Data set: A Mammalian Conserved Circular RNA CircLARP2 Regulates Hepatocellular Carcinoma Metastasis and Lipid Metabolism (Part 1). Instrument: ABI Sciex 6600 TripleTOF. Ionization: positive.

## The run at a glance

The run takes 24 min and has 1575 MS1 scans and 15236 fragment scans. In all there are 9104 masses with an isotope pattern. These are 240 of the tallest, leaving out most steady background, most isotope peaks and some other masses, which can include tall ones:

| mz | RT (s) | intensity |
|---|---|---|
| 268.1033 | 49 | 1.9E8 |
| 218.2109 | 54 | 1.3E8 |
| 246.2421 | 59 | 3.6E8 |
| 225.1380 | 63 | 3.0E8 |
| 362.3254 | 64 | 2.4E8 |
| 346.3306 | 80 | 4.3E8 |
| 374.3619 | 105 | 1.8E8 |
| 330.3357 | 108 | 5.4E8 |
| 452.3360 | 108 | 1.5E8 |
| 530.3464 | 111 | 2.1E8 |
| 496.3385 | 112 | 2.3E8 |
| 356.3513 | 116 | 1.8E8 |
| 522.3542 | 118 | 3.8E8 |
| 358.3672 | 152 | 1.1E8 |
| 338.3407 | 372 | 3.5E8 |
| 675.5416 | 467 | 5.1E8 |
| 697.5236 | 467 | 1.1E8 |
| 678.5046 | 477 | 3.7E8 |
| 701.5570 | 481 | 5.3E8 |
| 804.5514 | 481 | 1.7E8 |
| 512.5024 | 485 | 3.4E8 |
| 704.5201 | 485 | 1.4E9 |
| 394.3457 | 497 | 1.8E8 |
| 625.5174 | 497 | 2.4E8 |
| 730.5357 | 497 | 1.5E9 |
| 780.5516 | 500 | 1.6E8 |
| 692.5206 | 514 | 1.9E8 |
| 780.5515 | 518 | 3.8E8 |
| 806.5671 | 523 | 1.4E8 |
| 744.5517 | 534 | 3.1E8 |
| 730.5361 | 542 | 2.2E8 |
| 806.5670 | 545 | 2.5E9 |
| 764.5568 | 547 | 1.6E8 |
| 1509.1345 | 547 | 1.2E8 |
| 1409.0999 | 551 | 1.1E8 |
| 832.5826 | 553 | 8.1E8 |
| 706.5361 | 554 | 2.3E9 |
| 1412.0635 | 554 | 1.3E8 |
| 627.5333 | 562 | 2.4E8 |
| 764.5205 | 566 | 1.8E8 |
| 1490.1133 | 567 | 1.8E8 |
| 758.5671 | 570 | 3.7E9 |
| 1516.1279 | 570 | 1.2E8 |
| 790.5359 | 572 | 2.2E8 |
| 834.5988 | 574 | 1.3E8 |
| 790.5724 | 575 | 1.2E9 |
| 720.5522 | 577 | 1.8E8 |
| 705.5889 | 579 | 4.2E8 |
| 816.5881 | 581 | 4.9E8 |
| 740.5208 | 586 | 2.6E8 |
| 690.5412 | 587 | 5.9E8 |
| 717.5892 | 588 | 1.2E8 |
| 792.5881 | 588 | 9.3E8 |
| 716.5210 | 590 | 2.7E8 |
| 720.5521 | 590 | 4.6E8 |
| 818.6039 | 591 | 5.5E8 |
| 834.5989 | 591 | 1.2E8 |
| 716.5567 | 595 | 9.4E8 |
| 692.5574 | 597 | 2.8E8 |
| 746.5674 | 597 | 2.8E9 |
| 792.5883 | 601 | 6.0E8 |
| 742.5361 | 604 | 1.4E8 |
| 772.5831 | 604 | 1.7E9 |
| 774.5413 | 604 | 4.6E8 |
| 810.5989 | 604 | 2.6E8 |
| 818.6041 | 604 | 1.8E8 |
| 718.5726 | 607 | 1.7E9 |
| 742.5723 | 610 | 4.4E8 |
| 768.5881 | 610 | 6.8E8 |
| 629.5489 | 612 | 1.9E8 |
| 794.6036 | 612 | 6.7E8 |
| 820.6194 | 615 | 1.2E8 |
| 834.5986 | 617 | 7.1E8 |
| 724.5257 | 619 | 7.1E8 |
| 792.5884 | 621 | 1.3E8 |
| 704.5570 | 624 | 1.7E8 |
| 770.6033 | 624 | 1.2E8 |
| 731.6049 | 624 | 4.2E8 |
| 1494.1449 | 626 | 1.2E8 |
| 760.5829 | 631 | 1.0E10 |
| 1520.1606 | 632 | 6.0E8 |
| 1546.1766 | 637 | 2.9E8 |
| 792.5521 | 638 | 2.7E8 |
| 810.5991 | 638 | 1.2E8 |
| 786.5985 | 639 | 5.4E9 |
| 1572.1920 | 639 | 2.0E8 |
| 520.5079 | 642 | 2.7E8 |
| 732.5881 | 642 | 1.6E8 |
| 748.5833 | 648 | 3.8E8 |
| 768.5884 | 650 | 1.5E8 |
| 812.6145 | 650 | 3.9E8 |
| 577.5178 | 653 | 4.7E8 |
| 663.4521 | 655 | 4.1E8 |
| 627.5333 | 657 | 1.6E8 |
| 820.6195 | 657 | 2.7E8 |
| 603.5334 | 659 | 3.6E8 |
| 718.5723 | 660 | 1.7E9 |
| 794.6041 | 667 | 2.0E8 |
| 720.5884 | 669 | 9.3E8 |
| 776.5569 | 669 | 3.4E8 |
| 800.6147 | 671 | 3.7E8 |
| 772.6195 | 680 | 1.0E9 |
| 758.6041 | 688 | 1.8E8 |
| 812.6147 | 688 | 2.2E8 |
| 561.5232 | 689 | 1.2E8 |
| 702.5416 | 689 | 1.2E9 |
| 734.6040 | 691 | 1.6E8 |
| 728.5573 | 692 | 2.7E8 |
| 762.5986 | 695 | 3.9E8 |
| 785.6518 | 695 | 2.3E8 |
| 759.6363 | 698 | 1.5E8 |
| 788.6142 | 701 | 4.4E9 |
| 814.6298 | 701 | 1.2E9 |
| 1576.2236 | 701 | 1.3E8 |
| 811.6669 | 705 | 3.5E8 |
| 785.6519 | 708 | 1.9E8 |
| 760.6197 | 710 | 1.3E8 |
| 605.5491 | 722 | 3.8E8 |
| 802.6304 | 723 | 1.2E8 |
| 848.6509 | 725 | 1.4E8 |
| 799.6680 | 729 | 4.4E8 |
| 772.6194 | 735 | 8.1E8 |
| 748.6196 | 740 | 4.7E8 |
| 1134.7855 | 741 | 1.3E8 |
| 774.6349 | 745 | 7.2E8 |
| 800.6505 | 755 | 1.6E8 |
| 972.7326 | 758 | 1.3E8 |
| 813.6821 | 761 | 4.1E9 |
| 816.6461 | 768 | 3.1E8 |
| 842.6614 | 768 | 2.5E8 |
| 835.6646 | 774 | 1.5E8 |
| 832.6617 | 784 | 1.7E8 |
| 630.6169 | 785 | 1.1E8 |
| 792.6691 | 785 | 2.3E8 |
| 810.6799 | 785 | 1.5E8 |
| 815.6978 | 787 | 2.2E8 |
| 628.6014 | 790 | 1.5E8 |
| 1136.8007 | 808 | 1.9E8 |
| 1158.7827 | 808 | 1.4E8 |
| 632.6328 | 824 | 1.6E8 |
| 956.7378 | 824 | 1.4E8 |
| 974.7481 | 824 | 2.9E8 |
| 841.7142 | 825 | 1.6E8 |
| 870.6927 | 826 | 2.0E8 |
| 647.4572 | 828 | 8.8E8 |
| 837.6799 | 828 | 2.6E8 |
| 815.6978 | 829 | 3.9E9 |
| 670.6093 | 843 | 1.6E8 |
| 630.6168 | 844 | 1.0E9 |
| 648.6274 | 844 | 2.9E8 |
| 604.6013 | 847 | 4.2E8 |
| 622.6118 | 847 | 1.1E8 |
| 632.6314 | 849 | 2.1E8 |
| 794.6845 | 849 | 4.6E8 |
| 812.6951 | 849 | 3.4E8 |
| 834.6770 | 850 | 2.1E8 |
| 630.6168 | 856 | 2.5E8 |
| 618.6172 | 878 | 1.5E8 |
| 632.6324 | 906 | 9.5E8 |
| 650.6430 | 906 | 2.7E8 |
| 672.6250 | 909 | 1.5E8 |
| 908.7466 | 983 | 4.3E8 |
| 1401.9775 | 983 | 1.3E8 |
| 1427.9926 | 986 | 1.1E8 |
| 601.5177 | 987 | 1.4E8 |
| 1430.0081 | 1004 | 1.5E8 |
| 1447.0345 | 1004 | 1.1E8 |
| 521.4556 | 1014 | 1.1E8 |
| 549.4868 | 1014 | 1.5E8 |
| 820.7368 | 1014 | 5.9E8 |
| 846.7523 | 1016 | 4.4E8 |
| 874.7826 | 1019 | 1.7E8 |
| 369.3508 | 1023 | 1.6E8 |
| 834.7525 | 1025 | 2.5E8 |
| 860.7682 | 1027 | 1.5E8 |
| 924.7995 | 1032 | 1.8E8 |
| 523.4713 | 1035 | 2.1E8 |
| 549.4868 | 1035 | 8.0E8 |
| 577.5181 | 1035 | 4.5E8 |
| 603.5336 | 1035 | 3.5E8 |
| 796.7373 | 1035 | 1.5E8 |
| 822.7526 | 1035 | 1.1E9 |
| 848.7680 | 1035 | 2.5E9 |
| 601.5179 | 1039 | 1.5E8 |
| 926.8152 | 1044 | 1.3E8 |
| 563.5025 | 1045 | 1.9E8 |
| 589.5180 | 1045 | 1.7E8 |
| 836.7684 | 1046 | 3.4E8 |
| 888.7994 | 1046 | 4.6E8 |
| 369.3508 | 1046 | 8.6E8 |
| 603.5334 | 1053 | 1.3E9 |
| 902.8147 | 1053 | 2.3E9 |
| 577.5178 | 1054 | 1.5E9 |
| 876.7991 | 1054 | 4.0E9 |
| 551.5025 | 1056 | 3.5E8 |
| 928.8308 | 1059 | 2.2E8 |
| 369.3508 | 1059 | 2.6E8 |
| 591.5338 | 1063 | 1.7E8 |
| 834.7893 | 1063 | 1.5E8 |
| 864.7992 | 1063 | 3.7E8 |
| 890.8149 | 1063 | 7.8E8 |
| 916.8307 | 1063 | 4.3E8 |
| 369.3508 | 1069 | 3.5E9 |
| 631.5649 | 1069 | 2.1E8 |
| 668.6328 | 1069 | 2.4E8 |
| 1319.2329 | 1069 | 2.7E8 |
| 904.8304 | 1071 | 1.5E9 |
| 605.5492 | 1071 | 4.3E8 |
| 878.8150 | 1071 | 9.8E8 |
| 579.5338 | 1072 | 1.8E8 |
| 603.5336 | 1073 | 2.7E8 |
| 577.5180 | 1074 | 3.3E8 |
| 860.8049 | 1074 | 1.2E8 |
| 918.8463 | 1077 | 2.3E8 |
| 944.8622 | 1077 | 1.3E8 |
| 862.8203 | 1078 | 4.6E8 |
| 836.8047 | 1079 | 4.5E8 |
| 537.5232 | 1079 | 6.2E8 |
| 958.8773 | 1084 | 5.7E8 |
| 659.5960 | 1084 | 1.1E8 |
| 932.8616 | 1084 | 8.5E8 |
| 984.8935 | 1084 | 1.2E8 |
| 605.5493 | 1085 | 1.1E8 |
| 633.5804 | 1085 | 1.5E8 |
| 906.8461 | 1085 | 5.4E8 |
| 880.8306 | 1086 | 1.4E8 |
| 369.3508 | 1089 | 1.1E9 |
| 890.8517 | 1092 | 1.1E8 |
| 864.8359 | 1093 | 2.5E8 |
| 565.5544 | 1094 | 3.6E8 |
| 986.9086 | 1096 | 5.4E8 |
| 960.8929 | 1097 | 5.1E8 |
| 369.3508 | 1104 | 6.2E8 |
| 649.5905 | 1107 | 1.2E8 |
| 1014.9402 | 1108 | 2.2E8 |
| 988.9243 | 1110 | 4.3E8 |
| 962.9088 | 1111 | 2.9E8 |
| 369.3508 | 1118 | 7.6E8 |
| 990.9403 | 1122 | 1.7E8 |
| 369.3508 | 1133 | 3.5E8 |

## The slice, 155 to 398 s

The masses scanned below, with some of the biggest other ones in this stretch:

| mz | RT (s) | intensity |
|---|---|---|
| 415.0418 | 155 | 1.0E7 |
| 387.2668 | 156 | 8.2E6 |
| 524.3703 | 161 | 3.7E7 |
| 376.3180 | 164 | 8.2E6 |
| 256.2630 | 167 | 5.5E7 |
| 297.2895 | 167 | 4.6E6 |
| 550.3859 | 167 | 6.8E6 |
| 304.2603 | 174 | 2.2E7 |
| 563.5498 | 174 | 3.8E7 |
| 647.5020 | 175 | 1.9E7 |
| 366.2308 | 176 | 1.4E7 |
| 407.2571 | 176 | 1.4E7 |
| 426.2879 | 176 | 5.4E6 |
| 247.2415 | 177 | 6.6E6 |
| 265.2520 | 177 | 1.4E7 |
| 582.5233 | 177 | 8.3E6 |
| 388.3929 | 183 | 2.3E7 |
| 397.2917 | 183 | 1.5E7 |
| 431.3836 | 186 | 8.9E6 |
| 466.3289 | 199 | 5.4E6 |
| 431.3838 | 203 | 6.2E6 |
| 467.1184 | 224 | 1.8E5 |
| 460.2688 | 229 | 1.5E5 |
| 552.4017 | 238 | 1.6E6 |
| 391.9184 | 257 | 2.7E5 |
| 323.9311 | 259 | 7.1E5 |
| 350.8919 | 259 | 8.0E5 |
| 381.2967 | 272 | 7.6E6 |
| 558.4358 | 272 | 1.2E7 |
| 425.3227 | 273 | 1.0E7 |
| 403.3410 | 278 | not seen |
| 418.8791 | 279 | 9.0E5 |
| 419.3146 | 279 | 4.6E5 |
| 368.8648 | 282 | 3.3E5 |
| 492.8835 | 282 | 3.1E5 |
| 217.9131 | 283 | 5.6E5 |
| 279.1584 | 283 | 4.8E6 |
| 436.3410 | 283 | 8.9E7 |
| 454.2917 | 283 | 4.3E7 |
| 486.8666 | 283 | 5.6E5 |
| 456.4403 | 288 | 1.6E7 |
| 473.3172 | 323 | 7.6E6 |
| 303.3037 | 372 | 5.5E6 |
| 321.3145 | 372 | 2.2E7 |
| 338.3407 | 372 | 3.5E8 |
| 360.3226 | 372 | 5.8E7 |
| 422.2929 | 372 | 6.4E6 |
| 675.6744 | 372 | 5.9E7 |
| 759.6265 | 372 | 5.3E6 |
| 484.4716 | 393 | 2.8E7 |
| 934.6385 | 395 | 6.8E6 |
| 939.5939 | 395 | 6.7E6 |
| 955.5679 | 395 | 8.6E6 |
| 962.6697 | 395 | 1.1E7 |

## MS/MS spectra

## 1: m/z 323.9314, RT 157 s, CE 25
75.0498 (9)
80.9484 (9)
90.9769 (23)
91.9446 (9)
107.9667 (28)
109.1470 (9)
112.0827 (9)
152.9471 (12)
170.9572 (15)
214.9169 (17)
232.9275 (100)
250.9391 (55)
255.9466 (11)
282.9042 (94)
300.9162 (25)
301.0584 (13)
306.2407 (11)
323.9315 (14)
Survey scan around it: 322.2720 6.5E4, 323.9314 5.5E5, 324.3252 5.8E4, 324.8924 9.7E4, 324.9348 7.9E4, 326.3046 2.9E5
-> Likely inorganic or metal-containing ion.

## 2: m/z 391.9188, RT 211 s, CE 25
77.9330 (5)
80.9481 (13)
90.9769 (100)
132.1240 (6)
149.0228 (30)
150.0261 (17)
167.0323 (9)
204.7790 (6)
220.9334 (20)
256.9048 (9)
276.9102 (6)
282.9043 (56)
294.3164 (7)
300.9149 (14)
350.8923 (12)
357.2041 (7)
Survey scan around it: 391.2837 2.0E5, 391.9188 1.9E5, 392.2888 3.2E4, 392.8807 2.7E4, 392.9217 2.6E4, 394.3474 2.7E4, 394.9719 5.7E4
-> Likely inorganic or metal-containing ion.

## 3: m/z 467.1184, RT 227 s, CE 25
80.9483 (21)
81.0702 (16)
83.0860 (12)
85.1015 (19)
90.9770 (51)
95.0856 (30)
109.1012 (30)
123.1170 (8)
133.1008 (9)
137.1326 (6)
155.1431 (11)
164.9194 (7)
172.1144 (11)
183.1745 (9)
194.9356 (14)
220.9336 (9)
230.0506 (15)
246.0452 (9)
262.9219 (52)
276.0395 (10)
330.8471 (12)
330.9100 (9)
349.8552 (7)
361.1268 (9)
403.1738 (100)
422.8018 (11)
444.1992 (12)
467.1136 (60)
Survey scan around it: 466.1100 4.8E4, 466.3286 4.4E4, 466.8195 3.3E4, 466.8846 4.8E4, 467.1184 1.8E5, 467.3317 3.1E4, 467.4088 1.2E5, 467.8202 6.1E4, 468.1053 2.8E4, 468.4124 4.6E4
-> By mass alone: 155.1431 C10H19O+, 137.1326 C10H17+, 133.1008 C10H13+, 123.1170 C9H15+, 109.1012 C8H13+, 95.0856 C7H11+, 85.1015 C6H13+, 83.0860 C6H11+, 81.0702 C6H9+. The spectrum may be mixed.

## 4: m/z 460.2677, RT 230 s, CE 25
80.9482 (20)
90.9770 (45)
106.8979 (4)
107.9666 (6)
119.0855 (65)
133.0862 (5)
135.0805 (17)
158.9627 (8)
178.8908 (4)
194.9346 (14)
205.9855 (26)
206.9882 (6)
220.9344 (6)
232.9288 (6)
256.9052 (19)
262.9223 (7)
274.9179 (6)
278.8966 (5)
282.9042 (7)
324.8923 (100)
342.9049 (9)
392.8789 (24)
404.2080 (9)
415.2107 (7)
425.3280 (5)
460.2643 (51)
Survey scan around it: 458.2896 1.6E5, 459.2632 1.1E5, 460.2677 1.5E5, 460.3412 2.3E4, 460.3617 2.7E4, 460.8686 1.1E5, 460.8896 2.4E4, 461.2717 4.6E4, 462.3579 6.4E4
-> By mass alone: 135.0805 C9H11O+, 119.0855 C9H11+.

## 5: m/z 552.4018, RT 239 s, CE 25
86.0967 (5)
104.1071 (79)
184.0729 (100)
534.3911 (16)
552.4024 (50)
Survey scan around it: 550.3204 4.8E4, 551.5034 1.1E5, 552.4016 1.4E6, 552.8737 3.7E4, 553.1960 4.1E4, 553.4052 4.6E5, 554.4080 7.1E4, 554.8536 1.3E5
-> [M+H]+ of LPC 20:0, C28H58NO7P (rule-based lipid annotation).
Annotated peaks: 552.4024 = C28H59NO7P+ (precursor) | 534.3911 = C28H57NO6P+ loss of H2O | 184.0729 = C5H15NO4P+ | 104.1071 = C5H14NO+ | 86.0967 = C5H12N+

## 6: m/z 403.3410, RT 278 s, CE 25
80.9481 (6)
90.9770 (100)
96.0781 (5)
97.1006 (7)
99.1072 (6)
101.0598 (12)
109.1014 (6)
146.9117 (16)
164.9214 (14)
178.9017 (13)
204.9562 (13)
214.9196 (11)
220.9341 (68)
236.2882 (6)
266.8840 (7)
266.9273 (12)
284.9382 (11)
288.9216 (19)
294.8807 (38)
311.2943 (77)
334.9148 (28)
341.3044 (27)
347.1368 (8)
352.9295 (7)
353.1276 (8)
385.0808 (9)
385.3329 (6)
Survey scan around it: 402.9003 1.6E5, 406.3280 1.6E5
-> Ion formula probably C23H47O5+. Much of the strong signal is not assigned to this ion.

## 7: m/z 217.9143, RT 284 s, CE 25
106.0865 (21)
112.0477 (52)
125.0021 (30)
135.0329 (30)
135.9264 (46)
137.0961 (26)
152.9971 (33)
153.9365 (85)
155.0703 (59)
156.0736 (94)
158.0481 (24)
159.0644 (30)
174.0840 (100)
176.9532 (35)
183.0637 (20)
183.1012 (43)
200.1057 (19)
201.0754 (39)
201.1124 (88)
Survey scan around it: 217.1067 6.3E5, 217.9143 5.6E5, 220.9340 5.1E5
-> Not annotated.

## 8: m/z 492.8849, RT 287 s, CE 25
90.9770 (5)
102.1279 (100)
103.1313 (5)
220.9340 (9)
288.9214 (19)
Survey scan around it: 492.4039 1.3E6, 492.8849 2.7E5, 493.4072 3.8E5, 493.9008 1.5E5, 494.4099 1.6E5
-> Likely inorganic or metal-containing ion. A better scan would help confirm this. The spectrum may be mixed.

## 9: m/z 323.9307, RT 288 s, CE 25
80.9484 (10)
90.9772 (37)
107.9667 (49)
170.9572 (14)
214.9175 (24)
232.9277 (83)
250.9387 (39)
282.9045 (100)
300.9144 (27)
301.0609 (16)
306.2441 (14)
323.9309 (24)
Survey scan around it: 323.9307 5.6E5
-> Likely inorganic or metal-containing ion.

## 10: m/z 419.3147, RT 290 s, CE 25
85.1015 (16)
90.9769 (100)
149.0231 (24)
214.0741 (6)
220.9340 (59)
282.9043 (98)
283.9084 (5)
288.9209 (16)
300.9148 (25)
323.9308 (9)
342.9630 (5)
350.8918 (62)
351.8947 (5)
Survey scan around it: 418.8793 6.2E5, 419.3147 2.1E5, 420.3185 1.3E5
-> By mass alone: 149.0231 C8H5O3+, 85.1015 C6H13+. Possible markers: 149.0231 (phthalate). The spectrum may be mixed.

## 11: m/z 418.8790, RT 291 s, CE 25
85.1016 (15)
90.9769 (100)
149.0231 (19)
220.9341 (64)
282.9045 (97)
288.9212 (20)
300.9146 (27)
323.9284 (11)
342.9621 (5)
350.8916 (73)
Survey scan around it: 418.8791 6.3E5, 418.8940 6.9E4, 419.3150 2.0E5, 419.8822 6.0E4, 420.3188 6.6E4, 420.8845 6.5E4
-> Likely inorganic or metal-containing ion.

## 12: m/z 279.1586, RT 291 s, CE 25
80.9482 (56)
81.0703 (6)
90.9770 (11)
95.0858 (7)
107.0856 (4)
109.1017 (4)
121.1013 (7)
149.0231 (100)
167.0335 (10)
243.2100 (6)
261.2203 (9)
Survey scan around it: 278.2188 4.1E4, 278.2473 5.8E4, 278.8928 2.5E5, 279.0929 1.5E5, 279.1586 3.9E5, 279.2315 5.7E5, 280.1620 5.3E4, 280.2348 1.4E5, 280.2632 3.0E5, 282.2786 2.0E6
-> C16H23O4+; most likely C16H22O4 as [M+H]+. No structure assigned. Likely class: Benzene and substituted derivatives. The spectrum may be mixed.
Annotated peaks: 167.0335 = C8H7O4+ loss of C8H16 | 149.0231 = C8H5O3+ loss of C8H18O | 121.1013 = C9H13+ loss of C7H10O4 | 109.1017 = C8H13+ loss of C8H10O4 | 107.0856 = C8H11+ loss of C8H12O4 | 95.0858 = C7H11+ loss of C9H12O4 | 81.0703 = C6H9+ loss of C10H14O4
Chance of each structure for C16H22O4 [M+H]+: Dibutyl phthalate, CCCCOC(=O)c1ccccc1C(=O)OCCCC: 0.09 | Diisobutyl phthalate, CC(C)COC(=O)c1ccccc1C(=O)OCC(C)C: 0.06 | other: 0.85

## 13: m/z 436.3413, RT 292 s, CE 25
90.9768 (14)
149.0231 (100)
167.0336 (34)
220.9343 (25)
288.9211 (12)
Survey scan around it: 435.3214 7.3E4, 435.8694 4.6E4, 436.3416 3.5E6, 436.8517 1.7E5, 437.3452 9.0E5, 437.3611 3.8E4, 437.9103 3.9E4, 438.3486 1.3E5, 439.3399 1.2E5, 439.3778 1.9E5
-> C26H46NO4+; most likely C26H42O4 as [M+NH4]+. No structure assigned. Likely class: Benzene and substituted derivatives. A better scan would help confirm this.
Annotated peaks: 167.0336 = C8H7O4+ | 149.0231 = C8H5O3+
Chance of each structure for C26H42O4 [M+NH4]+: Dinonyl phthalate, CCCCCCCCCOC(=O)c1ccccc1C(=O)OCCCCCCCCC: 0.07 | dinonan-2-yl benzene-1,3-dicarboxylate, CCCCCCCC(C)OC(=O)c1cccc(C(=O)OC(C)CCCCCCC)c1: 0.03 | other: 0.90

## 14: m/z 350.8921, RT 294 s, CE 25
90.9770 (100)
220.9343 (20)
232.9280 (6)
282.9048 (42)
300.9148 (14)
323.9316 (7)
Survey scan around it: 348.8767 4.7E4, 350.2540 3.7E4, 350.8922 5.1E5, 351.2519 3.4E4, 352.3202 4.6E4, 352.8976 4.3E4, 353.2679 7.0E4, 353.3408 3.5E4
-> Likely inorganic or metal-containing ion.

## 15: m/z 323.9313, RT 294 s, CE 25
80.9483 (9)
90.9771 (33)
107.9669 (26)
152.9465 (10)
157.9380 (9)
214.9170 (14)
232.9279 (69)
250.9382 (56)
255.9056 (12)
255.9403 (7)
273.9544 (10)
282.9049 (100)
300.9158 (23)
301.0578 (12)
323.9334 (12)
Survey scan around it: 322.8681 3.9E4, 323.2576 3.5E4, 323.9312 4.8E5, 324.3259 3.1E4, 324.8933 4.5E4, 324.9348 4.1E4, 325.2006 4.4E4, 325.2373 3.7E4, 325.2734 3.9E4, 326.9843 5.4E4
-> Likely inorganic or metal-containing ion.

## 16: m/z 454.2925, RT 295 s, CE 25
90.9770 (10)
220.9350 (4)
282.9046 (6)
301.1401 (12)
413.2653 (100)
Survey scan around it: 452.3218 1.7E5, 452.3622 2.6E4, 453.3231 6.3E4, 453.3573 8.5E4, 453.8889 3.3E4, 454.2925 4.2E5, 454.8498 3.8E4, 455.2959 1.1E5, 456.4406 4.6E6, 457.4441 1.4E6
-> Candidate ion formulas, none certain: C21H45NO7P+ 0.14.

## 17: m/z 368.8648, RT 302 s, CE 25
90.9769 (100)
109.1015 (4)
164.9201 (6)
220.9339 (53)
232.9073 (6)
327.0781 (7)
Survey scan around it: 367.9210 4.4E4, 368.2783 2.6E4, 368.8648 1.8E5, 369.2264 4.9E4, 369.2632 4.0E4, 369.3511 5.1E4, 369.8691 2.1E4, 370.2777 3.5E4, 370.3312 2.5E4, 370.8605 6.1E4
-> Likely inorganic or metal-containing ion.

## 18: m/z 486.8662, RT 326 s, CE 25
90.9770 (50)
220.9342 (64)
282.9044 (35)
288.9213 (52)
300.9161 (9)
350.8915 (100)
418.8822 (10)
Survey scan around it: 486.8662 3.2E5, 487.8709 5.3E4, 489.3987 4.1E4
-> Likely inorganic or metal-containing ion.

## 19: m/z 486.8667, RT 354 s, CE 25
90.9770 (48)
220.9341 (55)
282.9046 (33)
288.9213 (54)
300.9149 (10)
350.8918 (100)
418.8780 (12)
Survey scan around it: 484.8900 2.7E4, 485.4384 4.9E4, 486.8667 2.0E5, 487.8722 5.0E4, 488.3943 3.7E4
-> Likely inorganic or metal-containing ion.

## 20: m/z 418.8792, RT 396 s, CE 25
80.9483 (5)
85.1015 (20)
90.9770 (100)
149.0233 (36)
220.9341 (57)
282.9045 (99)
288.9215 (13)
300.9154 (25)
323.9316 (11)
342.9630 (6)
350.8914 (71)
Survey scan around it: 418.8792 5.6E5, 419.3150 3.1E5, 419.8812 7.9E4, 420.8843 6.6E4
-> Likely inorganic or metal-containing ion.

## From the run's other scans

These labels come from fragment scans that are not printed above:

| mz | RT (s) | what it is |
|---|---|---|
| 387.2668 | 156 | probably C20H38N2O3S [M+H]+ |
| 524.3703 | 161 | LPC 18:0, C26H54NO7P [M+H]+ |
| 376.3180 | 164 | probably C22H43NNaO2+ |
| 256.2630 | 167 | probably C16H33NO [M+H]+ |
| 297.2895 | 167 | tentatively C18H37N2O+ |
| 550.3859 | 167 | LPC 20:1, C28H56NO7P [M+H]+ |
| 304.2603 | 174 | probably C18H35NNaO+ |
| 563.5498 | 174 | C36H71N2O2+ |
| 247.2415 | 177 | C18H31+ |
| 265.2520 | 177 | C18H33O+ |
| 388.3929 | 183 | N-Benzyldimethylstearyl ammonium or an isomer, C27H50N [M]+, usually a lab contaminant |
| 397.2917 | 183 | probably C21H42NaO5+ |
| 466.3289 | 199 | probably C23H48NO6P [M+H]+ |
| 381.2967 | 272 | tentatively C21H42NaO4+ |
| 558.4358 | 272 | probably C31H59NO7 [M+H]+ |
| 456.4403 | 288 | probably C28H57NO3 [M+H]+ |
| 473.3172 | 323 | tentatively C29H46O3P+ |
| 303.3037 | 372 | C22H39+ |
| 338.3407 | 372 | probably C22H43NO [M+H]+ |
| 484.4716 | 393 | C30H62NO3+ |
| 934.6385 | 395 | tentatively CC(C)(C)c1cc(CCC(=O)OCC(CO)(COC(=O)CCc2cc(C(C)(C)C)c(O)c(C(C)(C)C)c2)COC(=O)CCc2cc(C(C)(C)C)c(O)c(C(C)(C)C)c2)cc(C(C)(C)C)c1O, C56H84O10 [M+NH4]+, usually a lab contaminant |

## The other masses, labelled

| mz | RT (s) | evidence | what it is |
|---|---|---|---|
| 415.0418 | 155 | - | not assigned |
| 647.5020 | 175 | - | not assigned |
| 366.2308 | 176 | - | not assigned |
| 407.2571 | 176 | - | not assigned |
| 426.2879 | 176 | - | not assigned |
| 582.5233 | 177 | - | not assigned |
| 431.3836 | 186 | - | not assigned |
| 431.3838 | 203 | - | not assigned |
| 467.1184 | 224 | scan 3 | not assigned |
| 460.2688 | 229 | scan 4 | not assigned |
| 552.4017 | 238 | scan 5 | LPC 20:0, C28H58NO7P [M+H]+ |
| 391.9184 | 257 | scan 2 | probably an inorganic or metal-containing ion |
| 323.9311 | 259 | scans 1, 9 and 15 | probably an inorganic or metal-containing ion |
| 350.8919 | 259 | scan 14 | probably an inorganic or metal-containing ion |
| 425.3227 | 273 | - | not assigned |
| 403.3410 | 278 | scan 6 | tentatively C23H47O5+ (the spectrum may be mixed) (not in the survey scan, so doubtful) |
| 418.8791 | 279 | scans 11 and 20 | probably an inorganic or metal-containing ion |
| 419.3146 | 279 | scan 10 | not assigned |
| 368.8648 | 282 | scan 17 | probably an inorganic or metal-containing ion |
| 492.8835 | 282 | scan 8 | probably an inorganic or metal-containing ion |
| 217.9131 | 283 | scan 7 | not assigned |
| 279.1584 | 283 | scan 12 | probably C16H22O4 [M+H]+ (the spectrum may be mixed) |
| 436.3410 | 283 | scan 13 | probably C26H42O4 [M+NH4]+ |
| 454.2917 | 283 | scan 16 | not assigned |
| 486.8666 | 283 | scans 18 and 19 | probably an inorganic or metal-containing ion |
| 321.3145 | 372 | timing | probably [M+H-NH3]+ of the molecule that gives 338.3407 (C22H43NO) |
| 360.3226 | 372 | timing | probably [M+Na]+ of the molecule that gives 338.3407 (C22H43NO) |
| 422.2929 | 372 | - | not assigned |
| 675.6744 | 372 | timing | probably [2M+H]+ of the molecule that gives 338.3407 (C22H43NO) |
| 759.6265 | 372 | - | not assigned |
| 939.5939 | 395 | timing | probably [M+Na]+ of the molecule that gives 934.6385 (C56H84O10), usually a lab contaminant |
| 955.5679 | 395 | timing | probably [M+K]+ of the molecule that gives 934.6385 (C56H84O10), usually a lab contaminant |
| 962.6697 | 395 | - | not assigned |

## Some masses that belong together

- At 372 s, 4 masses probably come from one molecule, C22H43NO: 338.3407 [M+H]+, 360.3226 [M+Na]+, 675.6744 [2M+H]+ and 321.3145 [M+H-NH3]+.
- At 395 s, 3 masses probably come from one molecule, tentatively CC(C)(C)c1cc(CCC(=O)OCC(CO)(COC(=O)CCc2cc(C(C)(C)C)c(O)c(C(C)(C)C)c2)COC(=O)CCc2cc(C(C)(C)C)c(O)c(C(C)(C)C)c2)cc(C(C)(C)C)c1O (C56H84O10), usually a lab contaminant: 934.6385 [M+NH4]+, 939.5939 [M+Na]+ and 955.5679 [M+K]+.